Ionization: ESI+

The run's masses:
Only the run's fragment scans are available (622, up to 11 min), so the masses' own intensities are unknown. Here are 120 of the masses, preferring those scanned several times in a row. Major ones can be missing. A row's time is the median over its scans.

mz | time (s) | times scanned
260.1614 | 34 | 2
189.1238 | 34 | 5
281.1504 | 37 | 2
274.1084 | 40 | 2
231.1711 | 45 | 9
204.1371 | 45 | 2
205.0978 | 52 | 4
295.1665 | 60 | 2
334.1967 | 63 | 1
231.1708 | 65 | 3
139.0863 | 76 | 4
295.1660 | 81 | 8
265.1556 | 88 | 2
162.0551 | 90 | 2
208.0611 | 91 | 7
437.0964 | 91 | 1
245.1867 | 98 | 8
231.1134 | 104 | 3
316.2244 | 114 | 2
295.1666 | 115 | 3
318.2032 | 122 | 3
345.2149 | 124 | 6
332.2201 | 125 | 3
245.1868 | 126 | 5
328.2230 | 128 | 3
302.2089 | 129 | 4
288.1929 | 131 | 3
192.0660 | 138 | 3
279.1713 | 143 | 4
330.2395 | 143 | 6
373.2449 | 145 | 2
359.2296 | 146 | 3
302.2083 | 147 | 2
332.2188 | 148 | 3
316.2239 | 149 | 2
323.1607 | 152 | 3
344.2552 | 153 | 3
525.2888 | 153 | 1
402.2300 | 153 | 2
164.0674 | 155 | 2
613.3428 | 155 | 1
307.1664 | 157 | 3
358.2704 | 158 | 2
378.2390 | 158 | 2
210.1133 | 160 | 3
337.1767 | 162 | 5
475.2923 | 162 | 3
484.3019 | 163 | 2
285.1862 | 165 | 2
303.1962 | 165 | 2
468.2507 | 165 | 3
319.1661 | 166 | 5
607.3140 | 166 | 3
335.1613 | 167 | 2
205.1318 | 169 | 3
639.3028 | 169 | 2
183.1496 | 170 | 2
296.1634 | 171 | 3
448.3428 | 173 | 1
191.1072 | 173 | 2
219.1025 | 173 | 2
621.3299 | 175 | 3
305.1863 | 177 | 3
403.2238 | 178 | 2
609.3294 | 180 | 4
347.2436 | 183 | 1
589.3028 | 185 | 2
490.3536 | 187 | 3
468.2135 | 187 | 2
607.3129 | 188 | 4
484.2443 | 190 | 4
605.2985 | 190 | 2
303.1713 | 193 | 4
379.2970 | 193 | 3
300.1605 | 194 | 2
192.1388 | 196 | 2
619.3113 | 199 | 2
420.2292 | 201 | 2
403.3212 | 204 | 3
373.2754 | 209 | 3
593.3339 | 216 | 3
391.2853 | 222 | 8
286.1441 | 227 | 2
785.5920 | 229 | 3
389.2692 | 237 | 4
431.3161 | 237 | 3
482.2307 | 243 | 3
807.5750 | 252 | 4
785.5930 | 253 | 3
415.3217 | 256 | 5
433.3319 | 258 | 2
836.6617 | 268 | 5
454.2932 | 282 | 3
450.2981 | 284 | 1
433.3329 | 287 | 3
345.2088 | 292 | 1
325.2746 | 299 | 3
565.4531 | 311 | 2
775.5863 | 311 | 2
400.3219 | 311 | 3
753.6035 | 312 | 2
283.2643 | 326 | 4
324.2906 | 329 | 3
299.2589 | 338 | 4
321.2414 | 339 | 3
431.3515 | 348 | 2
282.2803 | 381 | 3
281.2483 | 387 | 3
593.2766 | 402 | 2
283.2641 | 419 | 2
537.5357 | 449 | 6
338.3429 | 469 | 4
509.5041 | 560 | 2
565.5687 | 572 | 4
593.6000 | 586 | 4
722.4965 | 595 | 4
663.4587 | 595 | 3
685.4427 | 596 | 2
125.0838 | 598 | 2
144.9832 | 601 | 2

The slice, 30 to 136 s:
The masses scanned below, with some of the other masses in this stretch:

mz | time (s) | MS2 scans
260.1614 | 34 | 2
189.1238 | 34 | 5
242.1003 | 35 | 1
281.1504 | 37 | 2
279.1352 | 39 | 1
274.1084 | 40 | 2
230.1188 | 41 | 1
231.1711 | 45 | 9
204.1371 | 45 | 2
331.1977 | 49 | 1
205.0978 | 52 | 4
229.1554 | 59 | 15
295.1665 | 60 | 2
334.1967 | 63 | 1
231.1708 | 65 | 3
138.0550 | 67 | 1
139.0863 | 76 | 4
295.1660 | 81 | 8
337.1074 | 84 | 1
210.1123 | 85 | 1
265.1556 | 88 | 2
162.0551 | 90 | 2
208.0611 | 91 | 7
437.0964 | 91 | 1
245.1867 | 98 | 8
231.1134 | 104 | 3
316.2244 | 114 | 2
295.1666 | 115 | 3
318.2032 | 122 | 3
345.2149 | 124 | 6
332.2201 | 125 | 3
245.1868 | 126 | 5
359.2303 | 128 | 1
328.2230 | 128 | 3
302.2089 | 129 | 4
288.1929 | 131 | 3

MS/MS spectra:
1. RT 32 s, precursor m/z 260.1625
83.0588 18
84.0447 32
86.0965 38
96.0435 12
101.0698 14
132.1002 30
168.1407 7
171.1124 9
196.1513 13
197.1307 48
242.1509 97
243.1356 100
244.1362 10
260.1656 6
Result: Composition C11H22N3O4+; not identified further. A better scan would help confirm this.

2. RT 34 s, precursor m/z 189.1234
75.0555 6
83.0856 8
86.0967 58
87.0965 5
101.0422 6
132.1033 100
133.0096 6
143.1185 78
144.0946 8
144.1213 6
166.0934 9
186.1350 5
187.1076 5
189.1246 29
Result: Likely formula C8H16N2O3 ([M+H]+, ion C8H17N2O3+). (p = 0.93). Class: Carboxylic acids and derivatives. A better scan would help confirm this.
Peak formulas, by exact mass:
  75.0555 C2H7N2O+
  83.0856 C6H11+
  86.0967 C5H12N+
  143.1185 C7H15N2O+ loss of CH2O2
  189.1246 precursor
Possible structures for C8H16N2O3 [M+H]+ (probability):
  Gly-Ile, CCC(C)C(NC(=O)CN)C(=O)O, p=15%
  other, p=85%

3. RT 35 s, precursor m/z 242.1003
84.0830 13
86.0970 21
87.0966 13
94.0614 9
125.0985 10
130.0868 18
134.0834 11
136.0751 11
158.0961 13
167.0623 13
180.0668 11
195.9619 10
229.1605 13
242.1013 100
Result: Composition C9H17NNaO5+; not identified further. This ion alone may not settle the call.

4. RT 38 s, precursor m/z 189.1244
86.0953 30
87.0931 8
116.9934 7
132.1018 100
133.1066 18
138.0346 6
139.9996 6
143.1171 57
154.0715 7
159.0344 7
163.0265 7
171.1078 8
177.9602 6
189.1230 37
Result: Likely formula C8H16N2O3 ([M+H]+, ion C8H17N2O3+). (p = 0.91). Class: Carboxylic acids and derivatives. A better scan would help confirm this.
Peak formulas, by exact mass:
  86.0953 C5H12N+
  132.1018 C6H14NO2+ loss of C2H3NO
  143.1171 C7H15N2O+ loss of CH2O2
  189.1230 precursor
Possible structures for C8H16N2O3 [M+H]+ (probability):
  Gly-Ile, CCC(C)C(NC(=O)CN)C(=O)O, p=14%
  Gly-Leu, CC(C)CC(NC(=O)CN)C(=O)O, p=11%
  other, p=75%

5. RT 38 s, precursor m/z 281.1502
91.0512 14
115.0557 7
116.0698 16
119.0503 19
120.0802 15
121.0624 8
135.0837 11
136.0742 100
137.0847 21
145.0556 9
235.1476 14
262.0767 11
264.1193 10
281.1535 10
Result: Tentative composition C14H21N2O4+. A better scan would help confirm this.

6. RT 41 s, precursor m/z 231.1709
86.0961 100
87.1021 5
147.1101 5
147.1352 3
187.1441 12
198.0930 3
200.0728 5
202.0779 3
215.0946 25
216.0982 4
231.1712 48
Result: Likely formula C11H22N2O3 ([M+H]+, ion C11H23N2O3+). (p = 0.86). Class: Carboxylic acids and derivatives. A better scan would help confirm this.
Peak formulas, by exact mass:
  86.0961 C5H12N+
  187.1441 C9H19N2O2+ loss of C2H4O
  231.1712 precursor

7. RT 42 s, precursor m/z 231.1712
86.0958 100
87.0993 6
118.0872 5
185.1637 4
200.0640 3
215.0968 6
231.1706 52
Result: [M+H]+ of C11H22N2O3; a weak lead is H-Ile-Val-OH, CCC(C)C(N)C(=O)NC(C(=O)O)C(C)C or something close to it. (p = 0.51). Class: Carboxylic acids and derivatives.
Peak formulas, by exact mass:
  86.0958 C5H12N+
  118.0872 C5H12NO2+
  185.1637 C10H21N2O+ loss of CH2O2
  231.1706 precursor

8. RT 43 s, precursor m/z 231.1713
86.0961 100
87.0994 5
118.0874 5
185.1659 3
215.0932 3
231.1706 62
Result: [M+H]+ of C11H22N2O3; a weak lead is H-Ile-Val-OH, CCC(C)C(N)C(=O)NC(C(=O)O)C(C)C or something close to it. (p = 0.51). Class: Carboxylic acids and derivatives.
Peak formulas, by exact mass:
  86.0961 C5H12N+
  231.1706 precursor

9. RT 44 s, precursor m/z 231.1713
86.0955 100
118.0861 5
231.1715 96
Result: [M+H]+ of C11H22N2O3; a weak lead is H-Ile-Val-OH, CCC(C)C(N)C(=O)NC(C(=O)O)C(C)C or something close to it. (p = 0.51). Class: Carboxylic acids and derivatives.
Peak formulas, by exact mass:
  86.0955 C5H12N+
  118.0861 C5H12NO2+
  231.1715 precursor

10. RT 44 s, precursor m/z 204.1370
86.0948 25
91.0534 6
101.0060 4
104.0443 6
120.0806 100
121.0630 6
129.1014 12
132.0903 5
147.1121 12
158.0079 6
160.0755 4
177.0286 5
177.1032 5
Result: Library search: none. Formula candidates: C13H18NO+ 0.17. Fragments with one fitting formula: 120.0806 C8H10N+, 91.0534 C7H7+. Often a marker: 120.0806 (phenylalanine immonium); isomers are possible.

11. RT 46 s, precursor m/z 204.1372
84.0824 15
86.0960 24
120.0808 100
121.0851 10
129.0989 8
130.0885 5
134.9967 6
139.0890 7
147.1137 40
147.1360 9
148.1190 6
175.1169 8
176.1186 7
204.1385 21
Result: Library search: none. No formula scored well. Fragments with one fitting formula: 120.0808 C8H10N+, 86.0960 C5H12N+. Often a marker: 120.0808 (phenylalanine immonium), 86.0960 (leucine or isoleucine immonium); isomers are possible.

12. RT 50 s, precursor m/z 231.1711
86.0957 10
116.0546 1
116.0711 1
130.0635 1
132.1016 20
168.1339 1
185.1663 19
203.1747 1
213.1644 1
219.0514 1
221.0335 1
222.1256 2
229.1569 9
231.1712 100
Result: Likely formula C11H22N2O3 ([M+H]+, ion C11H23N2O3+). (p = 0.92). Class: Carboxylic acids and derivatives. A better scan would help confirm this.
Peak formulas, by exact mass:
  86.0957 C5H12N+
  116.0711 C5H10NO2+
  132.1016 C6H14NO2+ loss of C5H9NO
  203.1747 C10H23N2O2+ loss of CO
  231.1712 precursor
Possible structures for C11H22N2O3 [M+H]+ (probability):
  Valylleucine, CC(C)CC(NC(=O)C(N)C(C)C)C(=O)O, p=23%
  ValylIsoleucine, CCC(C)C(NC(=O)C(N)C(C)C)C(=O)O, p=10%
  Leucylvaline, CC(C)CC(N)C(=O)NC(C(=O)O)C(C)C, p=4%
  other, p=63%

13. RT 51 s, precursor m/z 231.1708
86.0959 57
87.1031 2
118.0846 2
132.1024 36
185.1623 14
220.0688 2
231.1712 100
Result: Likely formula C11H22N2O3 ([M+H]+, ion C11H23N2O3+). (p = 0.97). Class: Carboxylic acids and derivatives.
Peak formulas, by exact mass:
  86.0959 C5H12N+
  132.1024 C6H14NO2+ loss of C5H9NO
  231.1712 precursor
Possible structures for C11H22N2O3 [M+H]+ (probability):
  Valylleucine, CC(C)CC(NC(=O)C(N)C(C)C)C(=O)O, p=25%
  ValylIsoleucine, CCC(C)C(NC(=O)C(N)C(C)C)C(=O)O, p=11%
  Leucylvaline, CC(C)CC(N)C(=O)NC(C(=O)O)C(C)C, p=4%
  other, p=60%

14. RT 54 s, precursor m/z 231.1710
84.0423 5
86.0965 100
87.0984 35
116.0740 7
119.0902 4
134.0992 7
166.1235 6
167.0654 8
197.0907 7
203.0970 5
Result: Likely formula C11H22N2O3 ([M+H]+, ion C11H23N2O3+). (p = 0.92). Class: Carboxylic acids and derivatives. A better scan would help confirm this.
Peak formulas, by exact mass:
  86.0965 C5H12N+
  166.1235 C10H16NO+

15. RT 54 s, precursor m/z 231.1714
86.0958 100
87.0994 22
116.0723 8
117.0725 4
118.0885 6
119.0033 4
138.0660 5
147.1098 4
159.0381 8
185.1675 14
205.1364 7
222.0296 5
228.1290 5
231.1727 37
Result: Likely formula C11H22N2O3 ([M+H]+, ion C11H23N2O3+). (p = 0.91). Class: Carboxylic acids and derivatives. A better scan would help confirm this.
Peak formulas, by exact mass:
  86.0958 C5H12N+
  231.1727 precursor

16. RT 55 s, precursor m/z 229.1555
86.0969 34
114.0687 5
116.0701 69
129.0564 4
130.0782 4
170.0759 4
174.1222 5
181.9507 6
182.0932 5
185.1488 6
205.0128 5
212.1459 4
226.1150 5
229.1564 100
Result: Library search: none. Formula candidates: C11H21N2O3+ 0.22. Fragments with one fitting formula: 116.0701 C5H10NO2+, 86.0969 C5H12N+. Often a marker: 86.0969 (leucine or isoleucine immonium); isomers are possible.

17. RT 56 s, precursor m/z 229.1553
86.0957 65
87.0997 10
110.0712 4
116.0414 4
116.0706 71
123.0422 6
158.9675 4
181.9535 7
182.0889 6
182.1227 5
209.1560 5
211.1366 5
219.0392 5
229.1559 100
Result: Likely formula C11H20N2O3 ([M+H]+, ion C11H21N2O3+). (p = 0.93). Class: Carboxylic acids and derivatives. A better scan would help confirm this.
Peak formulas, by exact mass:
  86.0957 C5H12N+
  116.0706 C5H10NO2+
  229.1559 precursor
Possible structures for C11H20N2O3 [M+H]+ (probability):
  Leucylproline, CC(C)CC(N)C(=O)N1CCCC1C(=O)O, p=32%
  H-Ile-Pro-OH, CCC(C)C(N)C(=O)N1CCCC1C(=O)O, p=13%
  other, p=55%

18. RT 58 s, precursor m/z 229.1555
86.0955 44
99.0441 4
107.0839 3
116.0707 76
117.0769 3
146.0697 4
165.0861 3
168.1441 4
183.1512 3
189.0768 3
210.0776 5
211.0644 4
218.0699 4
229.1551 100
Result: Likely formula C11H20N2O3 ([M+H]+, ion C11H21N2O3+). (p = 0.93). Class: Carboxylic acids and derivatives. A better scan would help confirm this.
Peak formulas, by exact mass:
  86.0955 C5H12N+
  99.0441 C5H7O2+
  116.0707 C5H10NO2+
  229.1551 precursor
Possible structures for C11H20N2O3 [M+H]+ (probability):
  H-Ile-Pro-OH, CCC(C)C(N)C(=O)N1CCCC1C(=O)O, p=16%
  Leucylproline, CC(C)CC(N)C(=O)N1CCCC1C(=O)O, p=12%
  other, p=72%

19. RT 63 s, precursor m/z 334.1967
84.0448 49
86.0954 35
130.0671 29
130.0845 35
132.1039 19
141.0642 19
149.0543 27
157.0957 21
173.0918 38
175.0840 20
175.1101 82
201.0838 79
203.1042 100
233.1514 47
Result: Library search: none. No formula scored well. Fragments with one fitting formula: 86.0954 C5H12N+, 84.0448 C4H6NO+. Often a marker: 86.0954 (leucine or isoleucine immonium), 84.0448 (glutamate or glutamine fragment); isomers are possible.

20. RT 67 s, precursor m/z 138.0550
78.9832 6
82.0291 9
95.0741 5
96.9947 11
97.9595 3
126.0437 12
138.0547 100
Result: Tentative composition C7H8NO2+.

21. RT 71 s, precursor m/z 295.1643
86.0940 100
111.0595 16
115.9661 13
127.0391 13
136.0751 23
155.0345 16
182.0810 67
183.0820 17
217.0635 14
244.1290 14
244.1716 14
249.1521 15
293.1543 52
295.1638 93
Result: Tentative composition C15H23N2O4+. A better scan would help confirm this. Some main peaks are unassigned, so the spectrum may be mixed.

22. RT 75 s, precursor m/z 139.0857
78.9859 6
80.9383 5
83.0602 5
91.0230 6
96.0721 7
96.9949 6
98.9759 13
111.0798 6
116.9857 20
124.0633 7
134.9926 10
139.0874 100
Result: Composition C7H11N2O+; not identified further. A better scan would help confirm this.

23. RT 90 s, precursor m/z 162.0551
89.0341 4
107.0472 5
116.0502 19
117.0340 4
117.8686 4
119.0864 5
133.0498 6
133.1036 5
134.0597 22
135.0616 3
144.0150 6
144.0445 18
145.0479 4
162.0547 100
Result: Likely formula C9H7NO2 ([M+H]+, ion C9H8NO2+). (p = 0.90). Class: Quinolines and derivatives. A better scan would help confirm this.
Peak formulas, by exact mass:
  116.0502 C8H6N+ loss of CH2O2
  117.0340 C8H5O+ loss of CH3NO
  134.0597 C8H8NO+ loss of CO
  144.0445 C9H6NO+ loss of H2O
  162.0547 precursor
Possible structures for C9H7NO2 [M+H]+ (probability):
  Quinoline-4,8-diol, Oc1ccnc2c(O)cccc12, p=6%
  quinoline-2,6-diol, Oc1ccc2nc(O)ccc2c1, p=4%
  1,5-isoquinolinediol, O=c1[nH]ccc2c(O)cccc12, p=4%
  4,6-Dihydroxyquinoline, O=c1cc[nH]c2ccc(O)cc12, p=3%
  other, p=83%

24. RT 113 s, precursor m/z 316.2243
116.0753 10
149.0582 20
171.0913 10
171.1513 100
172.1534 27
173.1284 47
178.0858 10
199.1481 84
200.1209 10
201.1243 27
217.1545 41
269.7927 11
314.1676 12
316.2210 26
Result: Tentative composition C15H30N3O4+. A better scan would help confirm this. Some main peaks are unassigned, so the spectrum may be mixed.

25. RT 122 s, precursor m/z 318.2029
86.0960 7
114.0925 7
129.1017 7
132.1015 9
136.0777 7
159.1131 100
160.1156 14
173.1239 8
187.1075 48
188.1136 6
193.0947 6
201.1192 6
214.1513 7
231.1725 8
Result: Tentative composition C14H28N3O5+. A better scan would help confirm this. (p = 0.83).
Peak formulas, by exact mass:
  86.0960 C5H12N+
  129.1017 C6H13N2O+
  132.1015 C6H14NO2+
  159.1131 C7H15N2O2+
  187.1075 C8H15N2O3+
Possible structures for C14H27N3O5 [M+H]+ (probability):
  Ser-Ile-Val, CCC(C)C(NC(=O)C(N)CO)C(=O)NC(C(=O)O)C(C)C, p=23%
  Ser-Leu-Val, CC(C)CC(NC(=O)C(N)CO)C(=O)NC(C(=O)O)C(C)C, p=12%
  Leu-Ser-Val, CC(C)CC(N)C(=O)NC(CO)C(=O)NC(C(=O)O)C(C)C, p=4%
  other, p=61%

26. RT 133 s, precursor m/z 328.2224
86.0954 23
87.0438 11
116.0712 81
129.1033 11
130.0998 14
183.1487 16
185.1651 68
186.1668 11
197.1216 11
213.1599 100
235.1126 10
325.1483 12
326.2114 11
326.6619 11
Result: Likely formula C16H29N3O4 ([M+H]+, ion C16H30N3O4+). (p = 0.92). Class: Carboxylic acids and derivatives.
Peak formulas, by exact mass:
  86.0954 C5H12N+
  87.0438 C4H7O2+
  116.0712 C5H10NO2+
  183.1487 C10H19N2O+
  185.1651 C10H21N2O+
  213.1599 C11H21N2O2+
Possible structures for C16H29N3O4 [M+H]+ (probability):
  Val-Leu-Pro, CC(C)CC(NC(=O)C(N)C(C)C)C(=O)N1CCCC1C(=O)O, p=29%
  Val-Ile-Pro, CCC(C)C(NC(=O)C(N)C(C)C)C(=O)N1CCCC1C(=O)O, p=14%
  Ile-Val-Pro, CCC(C)C(N)C(=O)NC(C(=O)N1CCCC1C(=O)O)C(C)C, p=6%
  Leu-Val-Pro, CC(C)CC(N)C(=O)NC(C(=O)N1CCCC1C(=O)O)C(C)C, p=5%
  other, p=46%

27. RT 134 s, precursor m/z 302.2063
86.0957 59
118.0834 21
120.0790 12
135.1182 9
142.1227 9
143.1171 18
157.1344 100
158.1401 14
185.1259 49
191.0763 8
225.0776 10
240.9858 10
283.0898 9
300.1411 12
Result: Likely formula C14H27N3O4 ([M+H]+, ion C14H28N3O4+). A better scan would help confirm this. (p = 0.88).
Peak formulas, by exact mass:
  86.0957 C5H12N+
  142.1227 C8H16NO+
  143.1171 C7H15N2O+
  157.1344 C8H17N2O+
Possible structures for C14H27N3O4 [M+H]+ (probability):
  Ala-Leu-Val, CC(C)CC(NC(=O)C(C)N)C(=O)NC(C(=O)O)C(C)C, p=15%
  Ala-Ile-Val, CCC(C)C(NC(=O)C(C)N)C(=O)NC(C(=O)O)C(C)C, p=8%
  Ala-Val-Leu, CC(C)CC(NC(=O)C(NC(=O)C(C)N)C(C)C)C(=O)O, p=3%
  other, p=74%

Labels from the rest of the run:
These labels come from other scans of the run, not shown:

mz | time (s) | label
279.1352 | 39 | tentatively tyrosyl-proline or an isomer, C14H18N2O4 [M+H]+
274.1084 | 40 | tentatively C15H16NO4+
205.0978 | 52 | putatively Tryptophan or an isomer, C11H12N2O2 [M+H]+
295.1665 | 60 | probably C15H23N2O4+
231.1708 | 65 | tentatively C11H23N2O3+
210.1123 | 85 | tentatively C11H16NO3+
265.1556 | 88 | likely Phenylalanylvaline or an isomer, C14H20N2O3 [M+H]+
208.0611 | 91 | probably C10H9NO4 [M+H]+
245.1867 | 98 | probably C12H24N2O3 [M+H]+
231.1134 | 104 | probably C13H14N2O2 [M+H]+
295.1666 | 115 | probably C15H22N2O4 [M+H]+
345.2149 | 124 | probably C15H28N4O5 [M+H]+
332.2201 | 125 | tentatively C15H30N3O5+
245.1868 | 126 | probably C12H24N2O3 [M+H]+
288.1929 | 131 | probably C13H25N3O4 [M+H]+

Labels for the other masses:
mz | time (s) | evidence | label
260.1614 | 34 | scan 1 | probably C11H22N3O4+
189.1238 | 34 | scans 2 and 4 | probably C8H16N2O3 [M+H]+
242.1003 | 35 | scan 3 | probably C9H17NNaO5+
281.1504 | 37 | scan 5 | tentatively C14H21N2O4+
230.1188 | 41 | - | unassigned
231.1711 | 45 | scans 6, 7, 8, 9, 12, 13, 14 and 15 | tentatively H-Ile-Val-OH or an isomer, C11H22N2O3 [M+H]+
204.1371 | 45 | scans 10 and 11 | unassigned
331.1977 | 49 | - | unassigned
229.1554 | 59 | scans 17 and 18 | probably C11H20N2O3 [M+H]+
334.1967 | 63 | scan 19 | unassigned
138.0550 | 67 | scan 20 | tentatively C7H8NO2+
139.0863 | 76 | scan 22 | probably C7H11N2O+
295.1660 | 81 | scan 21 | tentatively C15H23N2O4+ (the spectrum may be mixed)
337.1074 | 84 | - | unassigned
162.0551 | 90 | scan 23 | probably C9H7NO2 [M+H]+
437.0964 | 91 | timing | probably [2M+Na]+ of the molecule that gives 208.0611 (C10H9NO4)
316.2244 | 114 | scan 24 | tentatively C15H30N3O4+ (the spectrum may be mixed)
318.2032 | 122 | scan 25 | tentatively C14H28N3O5+
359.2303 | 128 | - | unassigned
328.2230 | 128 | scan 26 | probably C16H29N3O4 [M+H]+
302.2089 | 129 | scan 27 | probably C14H27N3O4 [M+H]+

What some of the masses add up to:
- At 91 s, 2 masses probably come from one molecule, C10H9NO4: 208.0611 [M+H]+ and 437.0964 [2M+Na]+.